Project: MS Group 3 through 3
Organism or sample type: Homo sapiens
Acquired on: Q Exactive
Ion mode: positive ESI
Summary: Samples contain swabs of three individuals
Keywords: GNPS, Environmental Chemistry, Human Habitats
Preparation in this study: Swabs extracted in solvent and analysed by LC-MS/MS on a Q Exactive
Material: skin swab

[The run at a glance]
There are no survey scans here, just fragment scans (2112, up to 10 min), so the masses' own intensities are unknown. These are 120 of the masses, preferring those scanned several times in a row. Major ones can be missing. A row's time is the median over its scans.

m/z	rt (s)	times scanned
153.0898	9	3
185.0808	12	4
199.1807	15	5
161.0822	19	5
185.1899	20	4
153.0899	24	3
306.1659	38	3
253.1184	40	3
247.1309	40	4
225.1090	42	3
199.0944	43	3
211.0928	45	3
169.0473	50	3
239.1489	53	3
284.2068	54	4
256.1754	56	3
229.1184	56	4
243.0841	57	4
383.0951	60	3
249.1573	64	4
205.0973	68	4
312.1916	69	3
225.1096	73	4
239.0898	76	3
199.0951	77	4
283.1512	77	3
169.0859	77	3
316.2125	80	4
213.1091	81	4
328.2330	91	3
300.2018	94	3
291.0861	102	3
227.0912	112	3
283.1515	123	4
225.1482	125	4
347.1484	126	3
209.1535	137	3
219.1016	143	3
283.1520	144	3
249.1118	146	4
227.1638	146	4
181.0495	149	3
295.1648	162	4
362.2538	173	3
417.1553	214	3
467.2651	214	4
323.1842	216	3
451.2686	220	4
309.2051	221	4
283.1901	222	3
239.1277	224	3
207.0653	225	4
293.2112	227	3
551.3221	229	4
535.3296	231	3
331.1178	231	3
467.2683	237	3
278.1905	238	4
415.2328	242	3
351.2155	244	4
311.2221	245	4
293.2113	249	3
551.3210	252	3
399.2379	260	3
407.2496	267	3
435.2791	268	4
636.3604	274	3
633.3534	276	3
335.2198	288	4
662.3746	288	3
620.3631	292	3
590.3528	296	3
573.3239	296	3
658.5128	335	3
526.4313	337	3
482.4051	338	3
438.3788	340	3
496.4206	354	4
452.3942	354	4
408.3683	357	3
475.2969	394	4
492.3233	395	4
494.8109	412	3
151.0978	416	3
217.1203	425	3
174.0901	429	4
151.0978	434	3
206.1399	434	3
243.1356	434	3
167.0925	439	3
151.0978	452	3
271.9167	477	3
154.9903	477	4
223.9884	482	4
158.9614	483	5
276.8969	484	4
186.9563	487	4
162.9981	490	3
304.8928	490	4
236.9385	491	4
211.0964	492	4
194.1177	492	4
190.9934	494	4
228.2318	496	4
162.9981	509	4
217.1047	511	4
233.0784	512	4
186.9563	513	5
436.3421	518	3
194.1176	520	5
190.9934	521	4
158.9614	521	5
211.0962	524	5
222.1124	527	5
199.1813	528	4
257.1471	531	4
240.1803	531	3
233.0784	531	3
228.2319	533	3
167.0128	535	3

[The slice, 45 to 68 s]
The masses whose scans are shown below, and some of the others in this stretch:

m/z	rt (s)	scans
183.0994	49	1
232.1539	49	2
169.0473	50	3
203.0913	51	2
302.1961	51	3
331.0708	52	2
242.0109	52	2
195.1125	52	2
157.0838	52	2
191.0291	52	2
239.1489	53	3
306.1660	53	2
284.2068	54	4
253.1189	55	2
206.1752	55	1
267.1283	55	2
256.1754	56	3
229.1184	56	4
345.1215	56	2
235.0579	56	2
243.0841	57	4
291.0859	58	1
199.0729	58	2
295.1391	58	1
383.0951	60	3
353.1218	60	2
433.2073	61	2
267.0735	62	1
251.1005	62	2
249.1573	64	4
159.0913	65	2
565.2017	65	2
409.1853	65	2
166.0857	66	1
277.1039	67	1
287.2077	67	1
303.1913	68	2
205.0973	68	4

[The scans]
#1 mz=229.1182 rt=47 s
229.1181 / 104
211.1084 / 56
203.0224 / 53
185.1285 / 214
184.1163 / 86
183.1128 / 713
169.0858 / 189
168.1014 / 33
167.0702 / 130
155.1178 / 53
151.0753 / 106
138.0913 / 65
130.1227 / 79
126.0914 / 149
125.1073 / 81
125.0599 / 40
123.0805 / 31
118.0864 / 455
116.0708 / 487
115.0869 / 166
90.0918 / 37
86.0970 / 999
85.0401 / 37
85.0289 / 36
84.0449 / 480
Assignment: [M+H]+ of C10H16N2O4; a weak lead is Pyroglutamylvaline, CC(C)C(NC(=O)C1CCC(=O)N1)C(=O)O or something close to it. Estimated probability 0.58.
Annotated peaks:
  84.0449 C4H6NO+
  86.0970 C5H12N+
  115.0869 C5H11N2O+
  116.0708 C5H10NO2+
  118.0864 C5H12NO2+
  126.0914 C7H12NO+
  130.1227 C7H16NO+
  138.0913 C8H12NO+
  151.0753 C9H11O2+
  155.1178 C8H15N2O+
  167.0702 C9H11O3+
  169.0858 C9H13O3+
  183.1128 C9H15N2O2+
  185.1285 C9H17N2O2+
  211.1084 C10H15N2O3+
  229.1181 C10H17N2O4+ (precursor)

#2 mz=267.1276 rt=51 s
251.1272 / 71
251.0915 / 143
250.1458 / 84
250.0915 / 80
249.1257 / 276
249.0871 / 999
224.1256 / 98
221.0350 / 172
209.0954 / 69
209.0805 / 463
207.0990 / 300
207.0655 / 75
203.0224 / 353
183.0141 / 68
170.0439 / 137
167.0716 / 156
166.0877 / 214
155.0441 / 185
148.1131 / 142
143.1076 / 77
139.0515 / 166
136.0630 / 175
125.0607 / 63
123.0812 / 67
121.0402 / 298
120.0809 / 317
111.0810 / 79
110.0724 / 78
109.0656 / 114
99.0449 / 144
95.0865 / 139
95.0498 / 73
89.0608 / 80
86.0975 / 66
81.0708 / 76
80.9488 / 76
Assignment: Fragments with one fitting formula: 148.1131 C10H14N+, 143.1076 C8H15O2+, 120.0809 C8H10N+, 111.0810 C7H11O+, 109.0656 C7H9O+, 95.0865 C7H11+, 95.0498 C6H7O+.

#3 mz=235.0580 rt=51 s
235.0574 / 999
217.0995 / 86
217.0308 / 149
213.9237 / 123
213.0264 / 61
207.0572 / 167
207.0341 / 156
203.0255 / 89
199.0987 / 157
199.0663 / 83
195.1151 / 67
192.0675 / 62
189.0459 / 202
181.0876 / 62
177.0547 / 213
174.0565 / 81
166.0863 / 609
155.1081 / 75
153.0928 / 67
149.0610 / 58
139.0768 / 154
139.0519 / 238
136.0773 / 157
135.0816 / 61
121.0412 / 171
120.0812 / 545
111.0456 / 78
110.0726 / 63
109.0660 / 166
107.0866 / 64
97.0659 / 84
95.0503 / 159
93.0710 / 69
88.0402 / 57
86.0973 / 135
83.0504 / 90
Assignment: Fragments with one fitting formula: 88.0402 C3H6NO2+, 86.0973 C5H12N+.

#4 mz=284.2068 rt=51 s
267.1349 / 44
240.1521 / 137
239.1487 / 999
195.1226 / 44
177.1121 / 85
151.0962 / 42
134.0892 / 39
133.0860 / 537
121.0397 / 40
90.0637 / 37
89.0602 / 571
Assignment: Tentatively 3,6,9,12,15-Pentaoxaheptadecan-1-ol, CCOCCOCCOCCOCCOCCO (C12H26O6, [M+NH4]+). Estimated probability 0.54.
Annotated peaks:
  89.0602 C4H9O2+
  133.0860 C6H13O3+
  151.0962 C6H15O4+
  195.1226 C8H19O5+
  239.1487 C10H23O6+
Possible structures for C12H26O6 [M+NH4]+ (probability):
  3,6,9,12,15-Pentaoxaheptadecan-1-ol, CCOCCOCCOCCOCCOCCO 0.54
  other 0.46

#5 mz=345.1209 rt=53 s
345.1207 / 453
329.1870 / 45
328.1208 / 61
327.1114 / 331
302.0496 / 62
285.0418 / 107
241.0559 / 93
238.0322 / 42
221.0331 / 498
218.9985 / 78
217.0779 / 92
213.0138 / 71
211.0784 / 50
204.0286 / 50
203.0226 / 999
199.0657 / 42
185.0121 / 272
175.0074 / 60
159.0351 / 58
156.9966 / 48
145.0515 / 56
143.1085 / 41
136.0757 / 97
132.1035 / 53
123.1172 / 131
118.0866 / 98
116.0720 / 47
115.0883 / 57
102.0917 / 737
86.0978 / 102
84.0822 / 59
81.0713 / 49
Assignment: Losses from the precursor: H2O to 327.1114. Formula candidates: C14H22N2O6P+, score 0.78. If right, neutral C14H21N2O6P, [M+H]+. Under C14H22N2O6P+: assigned ions: 327.1114 C14H20N2O5P+, 221.0331 C6H10N2O5P+, 203.0226 C6H8N2O4P+, 185.0121 C6H6N2O3P+, 136.0757 C8H10NO+, 123.1172 C9H15+, 118.0866 C5H12NO2+, 102.0917 C5H12NO+.

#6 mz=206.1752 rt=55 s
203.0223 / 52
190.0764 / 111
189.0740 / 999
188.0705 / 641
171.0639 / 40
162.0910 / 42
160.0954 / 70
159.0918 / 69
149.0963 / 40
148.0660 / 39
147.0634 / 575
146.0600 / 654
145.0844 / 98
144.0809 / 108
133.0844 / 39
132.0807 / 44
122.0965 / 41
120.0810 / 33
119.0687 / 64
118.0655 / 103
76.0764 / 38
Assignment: Ion formula probably C10H24NO3+. Much of the strong signal is not assigned to this ion.

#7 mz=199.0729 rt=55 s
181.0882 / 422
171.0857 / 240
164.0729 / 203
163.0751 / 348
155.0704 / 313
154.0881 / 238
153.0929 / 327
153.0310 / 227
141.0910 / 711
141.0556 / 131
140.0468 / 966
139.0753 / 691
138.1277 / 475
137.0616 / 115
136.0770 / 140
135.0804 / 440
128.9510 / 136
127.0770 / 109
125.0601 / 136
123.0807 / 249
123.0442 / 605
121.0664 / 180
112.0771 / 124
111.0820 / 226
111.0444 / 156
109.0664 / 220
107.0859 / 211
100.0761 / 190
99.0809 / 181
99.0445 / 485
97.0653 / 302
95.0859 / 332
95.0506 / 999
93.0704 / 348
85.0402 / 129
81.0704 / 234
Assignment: Losses from the precursor: C2H6O to 153.0310. Fragments with one fitting formula: 141.0556 C7H9O3+, 125.0601 C7H9O2+, 123.0442 C7H7O2+, 111.0444 C6H7O2+, 107.0859 C8H11+, 100.0761 C5H10NO+, 99.0809 C6H11O+, 99.0445 C5H7O2+, 97.0653 C6H9O+, 95.0859 C7H11+, 93.0704 C7H9+, 85.0402 C3H5N2O+, 81.0704 C6H9+.

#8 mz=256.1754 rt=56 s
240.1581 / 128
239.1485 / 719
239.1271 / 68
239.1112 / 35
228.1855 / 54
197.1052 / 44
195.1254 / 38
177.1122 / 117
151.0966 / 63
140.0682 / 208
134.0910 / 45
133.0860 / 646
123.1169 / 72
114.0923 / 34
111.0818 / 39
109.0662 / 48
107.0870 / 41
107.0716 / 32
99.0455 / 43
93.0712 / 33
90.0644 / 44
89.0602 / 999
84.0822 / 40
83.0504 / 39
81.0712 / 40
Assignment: Likely pentaethylene glycol, OCCOCCOCCOCCOCCO (C10H22O6, [M+NH4]+). Estimated probability 0.80.
Annotated peaks:
  89.0602 C4H9O2+
  123.1169 C9H15+
  133.0860 C6H13O3+
  151.0966 C6H15O4+
  177.1122 C8H17O4+
  239.1485 C10H23O6+
Possible structures for C10H22O6 [M+NH4]+ (probability):
  pentaethylene glycol, OCCOCCOCCOCCOCCO 0.80
  other 0.20

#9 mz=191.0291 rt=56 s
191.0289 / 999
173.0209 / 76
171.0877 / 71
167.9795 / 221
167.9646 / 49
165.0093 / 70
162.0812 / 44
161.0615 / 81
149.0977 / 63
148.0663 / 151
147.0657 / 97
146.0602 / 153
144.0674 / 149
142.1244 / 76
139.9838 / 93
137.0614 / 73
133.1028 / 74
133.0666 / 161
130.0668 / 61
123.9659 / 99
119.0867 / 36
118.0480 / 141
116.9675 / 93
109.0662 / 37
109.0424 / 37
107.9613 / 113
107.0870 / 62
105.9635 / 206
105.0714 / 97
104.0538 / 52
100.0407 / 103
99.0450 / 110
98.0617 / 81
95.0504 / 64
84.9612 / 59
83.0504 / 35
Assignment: No confident match or formula.

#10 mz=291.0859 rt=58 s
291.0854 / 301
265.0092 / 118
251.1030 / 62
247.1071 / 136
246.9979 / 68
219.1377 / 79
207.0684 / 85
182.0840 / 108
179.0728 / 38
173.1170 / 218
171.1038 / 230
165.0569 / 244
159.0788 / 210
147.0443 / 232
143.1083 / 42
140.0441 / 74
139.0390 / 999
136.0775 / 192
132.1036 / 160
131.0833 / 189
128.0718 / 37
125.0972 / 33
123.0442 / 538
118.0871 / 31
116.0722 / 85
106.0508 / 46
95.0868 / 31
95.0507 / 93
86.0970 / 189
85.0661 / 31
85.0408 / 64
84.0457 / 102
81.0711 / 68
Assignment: Fragments with one fitting formula: 123.0442 C7H7O2+, 86.0970 C5H12N+.

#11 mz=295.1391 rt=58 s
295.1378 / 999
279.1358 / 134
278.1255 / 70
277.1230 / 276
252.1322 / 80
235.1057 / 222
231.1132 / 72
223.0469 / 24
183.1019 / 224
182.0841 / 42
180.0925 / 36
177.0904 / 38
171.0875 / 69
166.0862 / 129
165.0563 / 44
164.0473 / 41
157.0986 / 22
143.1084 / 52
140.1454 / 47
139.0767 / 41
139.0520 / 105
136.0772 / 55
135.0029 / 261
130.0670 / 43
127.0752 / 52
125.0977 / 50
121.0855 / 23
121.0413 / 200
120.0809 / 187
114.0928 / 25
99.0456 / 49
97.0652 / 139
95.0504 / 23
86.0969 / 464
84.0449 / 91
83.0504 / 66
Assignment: Fragments with one fitting formula: 171.0875 C6H11N4O2+, 120.0809 C8H10N+, 97.0652 C6H9O+, 86.0969 C5H12N+, 84.0449 C4H6NO+.

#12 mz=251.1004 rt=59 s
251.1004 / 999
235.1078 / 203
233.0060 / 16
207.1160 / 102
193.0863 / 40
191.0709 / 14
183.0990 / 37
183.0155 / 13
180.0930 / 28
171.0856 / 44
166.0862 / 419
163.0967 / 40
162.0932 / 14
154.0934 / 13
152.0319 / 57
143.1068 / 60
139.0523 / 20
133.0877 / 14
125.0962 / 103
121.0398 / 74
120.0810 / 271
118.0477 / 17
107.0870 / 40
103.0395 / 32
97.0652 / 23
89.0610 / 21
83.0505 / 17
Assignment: C10H16N2NaO4+; most likely C10H16N2O4 as [M+Na]+. No structure assigned. This scan alone may not settle the call. Estimated probability 0.74.
Annotated peaks:
  97.0652 C6H9O+
  103.0395 C4H7O3+
  120.0810 C8H10N+
  121.0398 C6H5N2O+
  143.1068 C8H15O2+
  152.0319 C5H7NNaO3+
  163.0967 C7H15O4+
  166.0862 C9H12NO2+
  183.0990 C8H16NaO3+
  251.1004 C10H16N2NaO4+ (precursor)
Possible structures for C10H16N2O4 [M+Na]+ (probability):
  Pyroglutamylvaline, CC(C)C(NC(=O)C1CCC(=O)N1)C(=O)O 0.23
  other 0.77

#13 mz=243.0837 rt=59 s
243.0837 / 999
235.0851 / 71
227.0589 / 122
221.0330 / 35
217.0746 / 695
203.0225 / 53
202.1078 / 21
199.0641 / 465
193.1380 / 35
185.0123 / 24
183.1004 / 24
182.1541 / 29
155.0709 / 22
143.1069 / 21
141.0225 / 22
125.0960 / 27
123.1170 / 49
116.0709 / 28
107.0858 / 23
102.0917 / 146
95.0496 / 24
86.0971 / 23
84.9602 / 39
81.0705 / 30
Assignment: Not annotated.

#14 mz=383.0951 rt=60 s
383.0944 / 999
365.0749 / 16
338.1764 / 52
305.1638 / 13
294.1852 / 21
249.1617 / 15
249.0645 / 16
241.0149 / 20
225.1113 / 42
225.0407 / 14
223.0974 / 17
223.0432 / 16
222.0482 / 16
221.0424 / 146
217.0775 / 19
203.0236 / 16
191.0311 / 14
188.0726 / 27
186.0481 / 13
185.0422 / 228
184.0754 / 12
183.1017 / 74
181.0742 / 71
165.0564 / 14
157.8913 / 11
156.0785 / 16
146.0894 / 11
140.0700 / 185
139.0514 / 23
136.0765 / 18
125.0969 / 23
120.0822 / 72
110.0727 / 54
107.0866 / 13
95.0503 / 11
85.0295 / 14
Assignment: Losses from the precursor: C6H10O5 to 221.0424. Fragments with one fitting formula: 136.0765 C8H10NO+.

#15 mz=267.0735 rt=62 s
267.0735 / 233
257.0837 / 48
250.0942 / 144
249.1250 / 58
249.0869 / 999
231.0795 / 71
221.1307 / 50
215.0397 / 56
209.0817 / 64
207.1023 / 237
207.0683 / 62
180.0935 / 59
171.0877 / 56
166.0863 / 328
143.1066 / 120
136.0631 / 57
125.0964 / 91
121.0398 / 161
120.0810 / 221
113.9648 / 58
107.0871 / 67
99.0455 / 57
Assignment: Appears at about the same time as scan 12, and the two masses fit one molecule, C10H16N2O4, as [M+Na]+ there and [M+K]+ here. Going by this scan only: Fragments with one fitting formula: 120.0810 C8H10N+.

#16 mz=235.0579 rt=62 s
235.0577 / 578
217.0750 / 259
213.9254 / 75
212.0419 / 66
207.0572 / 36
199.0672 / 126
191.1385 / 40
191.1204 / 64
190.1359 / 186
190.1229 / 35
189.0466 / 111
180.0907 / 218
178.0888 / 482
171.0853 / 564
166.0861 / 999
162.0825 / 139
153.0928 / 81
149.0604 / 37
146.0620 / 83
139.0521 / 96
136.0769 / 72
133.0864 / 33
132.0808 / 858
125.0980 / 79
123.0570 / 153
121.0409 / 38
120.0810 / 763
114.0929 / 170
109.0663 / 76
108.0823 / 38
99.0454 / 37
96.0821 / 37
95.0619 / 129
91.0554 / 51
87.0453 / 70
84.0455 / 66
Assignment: Unknown.

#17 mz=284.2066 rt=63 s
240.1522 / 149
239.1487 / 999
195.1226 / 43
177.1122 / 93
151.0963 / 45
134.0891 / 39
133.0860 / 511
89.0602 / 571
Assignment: Tentatively 3,6,9,12,15-Pentaoxaheptadecan-1-ol, CCOCCOCCOCCOCCOCCO (C12H26O6, [M+NH4]+). Estimated probability 0.55.
Annotated peaks:
  89.0602 C4H9O2+
  133.0860 C6H13O3+
  151.0963 C6H15O4+
  195.1226 C8H19O5+
  239.1487 C10H23O6+
Possible structures for C12H26O6 [M+NH4]+ (probability):
  3,6,9,12,15-Pentaoxaheptadecan-1-ol, CCOCCOCCOCCOCCOCCO 0.55
  other 0.45

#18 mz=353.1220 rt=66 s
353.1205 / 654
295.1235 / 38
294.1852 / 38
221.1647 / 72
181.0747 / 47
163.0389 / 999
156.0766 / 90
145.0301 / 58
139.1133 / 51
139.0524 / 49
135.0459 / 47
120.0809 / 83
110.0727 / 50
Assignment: Fragments with one fitting formula: 156.0766 C6H10N3O2+, 120.0809 C8H10N+.

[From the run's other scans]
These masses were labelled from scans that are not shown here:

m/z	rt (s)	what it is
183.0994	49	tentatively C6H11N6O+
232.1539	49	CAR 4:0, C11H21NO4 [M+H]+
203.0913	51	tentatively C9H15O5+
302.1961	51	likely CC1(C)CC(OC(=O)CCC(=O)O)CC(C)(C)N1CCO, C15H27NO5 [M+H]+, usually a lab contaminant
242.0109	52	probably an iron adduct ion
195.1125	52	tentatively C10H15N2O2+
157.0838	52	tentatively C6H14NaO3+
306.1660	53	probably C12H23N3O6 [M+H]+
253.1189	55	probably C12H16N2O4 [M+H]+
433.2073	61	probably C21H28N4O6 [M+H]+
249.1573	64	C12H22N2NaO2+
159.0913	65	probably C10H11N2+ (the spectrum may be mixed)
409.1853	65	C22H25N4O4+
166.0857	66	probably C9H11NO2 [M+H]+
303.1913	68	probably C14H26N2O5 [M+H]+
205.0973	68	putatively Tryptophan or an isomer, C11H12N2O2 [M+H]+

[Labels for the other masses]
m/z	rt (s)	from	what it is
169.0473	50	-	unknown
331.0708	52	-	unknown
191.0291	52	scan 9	unknown
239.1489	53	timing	probably [M+H]+ of the molecule that gives 256.1754 (likely pentaethylene glycol), usually a lab contaminant
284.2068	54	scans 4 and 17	tentatively 3,6,9,12,15-Pentaoxaheptadecan-1-ol, C12H26O6 [M+NH4]+, usually a lab contaminant
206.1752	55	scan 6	tentatively C10H24NO3+ (the spectrum may be mixed)
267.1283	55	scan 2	unknown
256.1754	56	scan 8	likely pentaethylene glycol, C10H22O6 [M+NH4]+, usually a lab contaminant
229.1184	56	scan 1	tentatively Pyroglutamylvaline or an isomer, C10H16N2O4 [M+H]+
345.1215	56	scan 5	unknown
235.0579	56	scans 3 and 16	unknown
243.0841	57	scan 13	unknown
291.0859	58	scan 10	unknown
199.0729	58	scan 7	unknown
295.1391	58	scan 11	unknown
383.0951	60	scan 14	unknown
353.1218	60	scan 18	unknown
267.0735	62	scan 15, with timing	probably [M+K]+ of the molecule that gives 251.1005 (C10H16N2O4)
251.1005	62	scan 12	probably C10H16N2O4 [M+Na]+
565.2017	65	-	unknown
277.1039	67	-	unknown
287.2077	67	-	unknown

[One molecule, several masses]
- At 56 s, 2 masses probably come from one molecule, likely pentaethylene glycol (C10H22O6), usually a lab contaminant: 256.1754 [M+NH4]+ and 239.1489 [M+H]+.
- At 62 s, 2 masses probably come from one molecule, C10H16N2O4: 251.1005 [M+Na]+ and 267.0735 [M+K]+.